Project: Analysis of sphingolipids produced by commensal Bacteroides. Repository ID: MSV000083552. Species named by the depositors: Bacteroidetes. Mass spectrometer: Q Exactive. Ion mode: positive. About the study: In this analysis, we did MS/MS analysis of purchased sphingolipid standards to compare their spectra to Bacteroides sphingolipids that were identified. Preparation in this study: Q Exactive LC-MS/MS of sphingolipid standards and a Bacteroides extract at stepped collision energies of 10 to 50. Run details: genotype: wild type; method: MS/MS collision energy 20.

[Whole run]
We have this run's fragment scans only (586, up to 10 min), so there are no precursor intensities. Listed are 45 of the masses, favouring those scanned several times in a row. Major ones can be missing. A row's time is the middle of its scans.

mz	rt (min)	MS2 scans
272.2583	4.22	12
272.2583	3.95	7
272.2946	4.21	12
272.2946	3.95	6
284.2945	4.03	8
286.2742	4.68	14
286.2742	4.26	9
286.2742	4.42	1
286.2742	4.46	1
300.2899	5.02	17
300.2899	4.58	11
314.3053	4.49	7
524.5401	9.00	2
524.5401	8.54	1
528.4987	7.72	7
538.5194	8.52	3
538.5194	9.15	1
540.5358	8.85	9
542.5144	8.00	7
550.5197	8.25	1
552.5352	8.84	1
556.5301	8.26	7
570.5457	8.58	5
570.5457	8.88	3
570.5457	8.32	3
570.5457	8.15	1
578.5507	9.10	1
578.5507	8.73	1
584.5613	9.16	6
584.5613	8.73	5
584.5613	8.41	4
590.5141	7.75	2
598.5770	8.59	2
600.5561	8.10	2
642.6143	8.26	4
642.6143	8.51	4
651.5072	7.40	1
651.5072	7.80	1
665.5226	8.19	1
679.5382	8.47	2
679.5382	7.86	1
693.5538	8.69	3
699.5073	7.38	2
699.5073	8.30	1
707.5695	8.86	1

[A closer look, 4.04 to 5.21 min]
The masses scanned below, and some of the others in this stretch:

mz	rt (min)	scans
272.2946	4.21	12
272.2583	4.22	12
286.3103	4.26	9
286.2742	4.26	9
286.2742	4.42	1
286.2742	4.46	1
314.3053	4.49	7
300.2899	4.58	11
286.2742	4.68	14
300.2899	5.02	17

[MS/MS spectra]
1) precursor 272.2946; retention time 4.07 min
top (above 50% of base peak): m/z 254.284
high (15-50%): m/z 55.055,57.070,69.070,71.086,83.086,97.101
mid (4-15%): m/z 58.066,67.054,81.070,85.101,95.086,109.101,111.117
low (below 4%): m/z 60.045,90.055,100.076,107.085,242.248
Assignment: Tentatively the lipid SPB 17:0;O (C17H37NO, [M+H]+). Estimated probability 0.77.
Assigned peaks: 55.055 C4H7+; 57.070 C4H9+; 58.066 C3H8N+; 67.054 C5H7+; 69.070 C5H9+; 71.086 C5H11+; 81.070 C6H9+; 83.086 C6H11+; 85.101 C6H13+; 95.086 C7H11+; 97.101 C7H13+; 109.101 C8H13+; 111.117 C8H15+; 254.284 C17H36N+ (loss of H2O)

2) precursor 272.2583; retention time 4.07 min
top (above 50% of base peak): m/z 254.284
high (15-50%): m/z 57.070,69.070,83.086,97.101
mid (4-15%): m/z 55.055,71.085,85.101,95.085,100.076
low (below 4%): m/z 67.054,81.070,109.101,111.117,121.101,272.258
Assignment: Composition C16H34NO2+; not identified further. Estimated probability 0.99.
Assigned peaks: 55.055 C4H7+; 57.070 C4H9+; 69.070 C5H9+; 71.085 C5H11+; 83.086 C6H11+; 85.101 C6H13+; 95.085 C7H11+; 97.101 C7H13+; 100.076 C5H10NO+; 272.258 C16H34NO2+ precursor

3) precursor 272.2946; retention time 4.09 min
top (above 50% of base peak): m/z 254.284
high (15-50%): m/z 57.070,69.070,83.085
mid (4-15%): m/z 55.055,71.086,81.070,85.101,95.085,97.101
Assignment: Tentatively the lipid SPB 17:0;O (C17H37NO, [M+H]+). Estimated probability 0.78.
Assigned peaks: 55.055 C4H7+; 57.070 C4H9+; 69.070 C5H9+; 71.086 C5H11+; 81.070 C6H9+; 83.085 C6H11+; 85.101 C6H13+; 95.085 C7H11+; 97.101 C7H13+; 254.284 C17H36N+ (loss of H2O)

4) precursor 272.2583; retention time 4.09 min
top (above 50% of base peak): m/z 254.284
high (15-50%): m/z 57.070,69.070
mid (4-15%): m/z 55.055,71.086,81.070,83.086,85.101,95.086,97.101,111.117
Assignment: Composition C16H34NO2+; not identified further. Some main peaks are unassigned, so the spectrum may be mixed.

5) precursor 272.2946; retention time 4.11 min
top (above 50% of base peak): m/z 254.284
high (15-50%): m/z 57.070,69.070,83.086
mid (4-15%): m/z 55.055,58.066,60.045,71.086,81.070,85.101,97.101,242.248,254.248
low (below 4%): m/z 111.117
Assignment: Tentatively the lipid SPB 17:0;O (C17H37NO, [M+H]+). Estimated probability 0.78.
Assigned peaks: 55.055 C4H7+; 57.070 C4H9+; 58.066 C3H8N+; 60.045 C2H6NO+; 69.070 C5H9+; 71.086 C5H11+; 81.070 C6H9+; 83.086 C6H11+; 85.101 C6H13+; 97.101 C7H13+; 242.248 C15H32NO+ (loss of C2H6); 254.284 C17H36N+ (loss of H2O)

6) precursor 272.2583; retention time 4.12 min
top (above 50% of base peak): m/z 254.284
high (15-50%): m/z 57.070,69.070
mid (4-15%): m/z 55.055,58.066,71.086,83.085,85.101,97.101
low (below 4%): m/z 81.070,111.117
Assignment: Composition C16H34NO2+; not identified further. Some main peaks are unassigned, so the spectrum may be mixed.

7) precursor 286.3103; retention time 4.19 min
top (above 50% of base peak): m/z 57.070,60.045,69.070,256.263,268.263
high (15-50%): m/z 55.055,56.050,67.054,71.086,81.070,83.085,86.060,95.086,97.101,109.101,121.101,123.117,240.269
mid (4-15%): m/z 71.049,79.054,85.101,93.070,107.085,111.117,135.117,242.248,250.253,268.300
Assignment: Ion formula probably C18H40NO+. Estimated probability 0.77.
Assigned peaks: 55.055 C4H7+; 56.050 C3H6N+; 57.070 C4H9+; 60.045 C2H6NO+; 67.054 C5H7+; 69.070 C5H9+; 71.049 C4H7O+; 71.086 C5H11+; 81.070 C6H9+; 83.085 C6H11+; 85.101 C6H13+; 95.086 C7H11+; 97.101 C7H13+; 109.101 C8H13+; 111.117 C8H15+; 123.117 C9H15+; 240.269 C16H34N+ (loss of C2H6O); 242.248 C15H32NO+ (loss of C3H8); 256.263 C16H34NO+ (loss of C2H6); 268.300 C18H38N+ (loss of H2O)

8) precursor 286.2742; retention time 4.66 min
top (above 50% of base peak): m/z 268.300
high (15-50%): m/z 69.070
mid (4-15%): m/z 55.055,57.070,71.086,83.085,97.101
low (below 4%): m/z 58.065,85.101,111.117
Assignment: Composition C17H36NO2+; not identified further. Some main peaks are unassigned, so the spectrum may be mixed.

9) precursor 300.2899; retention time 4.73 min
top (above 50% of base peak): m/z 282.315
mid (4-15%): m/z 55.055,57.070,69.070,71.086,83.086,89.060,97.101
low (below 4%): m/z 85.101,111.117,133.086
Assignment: Composition C18H38NO2+; not identified further. Some main peaks are unassigned, so the spectrum may be mixed.

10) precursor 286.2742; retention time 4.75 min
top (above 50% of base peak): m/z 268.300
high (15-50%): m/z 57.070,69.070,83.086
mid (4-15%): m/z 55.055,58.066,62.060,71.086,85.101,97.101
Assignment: C17H36NO2+; most likely C17H35NO2 as [M+H]+. No structure assigned. Some main peaks are unassigned, so the spectrum may be mixed.

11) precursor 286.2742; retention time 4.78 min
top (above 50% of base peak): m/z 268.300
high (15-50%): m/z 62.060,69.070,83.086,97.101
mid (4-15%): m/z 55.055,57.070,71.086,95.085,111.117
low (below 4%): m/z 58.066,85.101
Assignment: C17H36NO2+; most likely C17H35NO2 as [M+H]+. No structure assigned. Estimated probability 0.98. Class: Organonitrogen compounds.
Assigned peaks: 55.055 C4H7+; 57.070 C4H9+; 62.060 C2H8NO+; 69.070 C5H9+; 71.086 C5H11+; 83.086 C6H11+; 95.085 C7H11+; 97.101 C7H13+; 111.117 C8H15+

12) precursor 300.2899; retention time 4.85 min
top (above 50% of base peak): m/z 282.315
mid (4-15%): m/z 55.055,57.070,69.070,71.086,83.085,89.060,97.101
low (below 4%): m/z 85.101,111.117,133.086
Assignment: Composition C18H38NO2+; not identified further. Some main peaks are unassigned, so the spectrum may be mixed.

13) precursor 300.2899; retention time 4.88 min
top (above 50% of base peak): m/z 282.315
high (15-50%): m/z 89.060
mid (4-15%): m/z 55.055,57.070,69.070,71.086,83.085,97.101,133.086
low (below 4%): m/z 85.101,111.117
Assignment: Composition C18H38NO2+; not identified further. Some main peaks are unassigned, so the spectrum may be mixed.

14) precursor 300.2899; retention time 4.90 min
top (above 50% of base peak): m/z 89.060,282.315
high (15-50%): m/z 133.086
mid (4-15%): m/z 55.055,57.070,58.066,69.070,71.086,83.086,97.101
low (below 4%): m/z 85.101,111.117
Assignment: Composition C18H38NO2+; not identified further. Some main peaks are unassigned, so the spectrum may be mixed.

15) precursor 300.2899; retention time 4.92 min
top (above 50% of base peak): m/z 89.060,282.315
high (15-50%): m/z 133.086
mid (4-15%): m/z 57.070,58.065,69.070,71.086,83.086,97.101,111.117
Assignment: Composition C18H38NO2+; not identified further. Some main peaks are unassigned, so the spectrum may be mixed.

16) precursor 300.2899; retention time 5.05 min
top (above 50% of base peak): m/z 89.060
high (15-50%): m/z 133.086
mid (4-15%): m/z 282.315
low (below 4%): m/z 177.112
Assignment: Composition C18H38NO2+; not identified further. This scan alone may not settle the call. Estimated probability 0.97.

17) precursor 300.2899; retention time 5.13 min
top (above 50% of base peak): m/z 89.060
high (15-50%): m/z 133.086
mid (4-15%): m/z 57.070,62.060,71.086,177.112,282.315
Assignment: C18H38NO2+; most likely C18H37NO2 as [M+H]+. No structure assigned. Estimated probability 0.83.
Chance of each structure for C18H37NO2 [M+H]+: Palmitoylethanolamide, CCCCCCCCCCCCCCCC(=O)NCCO: 0.25; other: 0.75
Assigned peaks: 57.070 C4H9+; 62.060 C2H8NO+; 71.086 C5H11+

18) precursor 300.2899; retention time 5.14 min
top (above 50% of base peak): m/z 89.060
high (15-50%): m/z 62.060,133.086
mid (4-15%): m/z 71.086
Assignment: C18H38NO2+; most likely C18H37NO2 as [M+H]+. No structure assigned. Estimated probability 0.84.
Chance of each structure for C18H37NO2 [M+H]+: Palmitoylethanolamide, CCCCCCCCCCCCCCCC(=O)NCCO: 0.25; other: 0.75
Assigned peaks: 62.060 C2H8NO+; 71.086 C5H11+

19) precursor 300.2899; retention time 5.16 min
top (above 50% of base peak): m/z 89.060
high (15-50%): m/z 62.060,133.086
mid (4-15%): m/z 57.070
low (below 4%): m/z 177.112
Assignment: C18H38NO2+; most likely C18H37NO2 as [M+H]+. No structure assigned. Estimated probability 0.84.
Chance of each structure for C18H37NO2 [M+H]+: Palmitoylethanolamide, CCCCCCCCCCCCCCCC(=O)NCCO: 0.25; other: 0.75
Assigned peaks: 57.070 C4H9+; 62.060 C2H8NO+

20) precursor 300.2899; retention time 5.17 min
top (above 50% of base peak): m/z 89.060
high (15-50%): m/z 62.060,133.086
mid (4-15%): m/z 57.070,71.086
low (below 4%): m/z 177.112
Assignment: C18H38NO2+; most likely C18H37NO2 as [M+H]+. No structure assigned. Estimated probability 0.84.
Chance of each structure for C18H37NO2 [M+H]+: Palmitoylethanolamide, CCCCCCCCCCCCCCCC(=O)NCCO: 0.25; other: 0.75
Assigned peaks: 57.070 C4H9+; 62.060 C2H8NO+; 71.086 C5H11+

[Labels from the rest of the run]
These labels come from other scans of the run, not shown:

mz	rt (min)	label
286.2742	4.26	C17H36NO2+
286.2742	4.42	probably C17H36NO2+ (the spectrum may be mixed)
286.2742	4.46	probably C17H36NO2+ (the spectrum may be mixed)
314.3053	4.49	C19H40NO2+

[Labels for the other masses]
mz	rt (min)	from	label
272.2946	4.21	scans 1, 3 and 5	tentatively SPB 17:0;O, C17H37NO [M+H]+
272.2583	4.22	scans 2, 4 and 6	C16H34NO2+
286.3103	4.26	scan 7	tentatively C18H40NO+
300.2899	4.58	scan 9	probably C18H38NO2+ (the spectrum may be mixed)
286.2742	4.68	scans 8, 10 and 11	probably C17H35NO2 [M+H]+ (the spectrum may be mixed)
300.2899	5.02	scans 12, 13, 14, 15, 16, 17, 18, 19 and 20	probably C18H37NO2 [M+H]+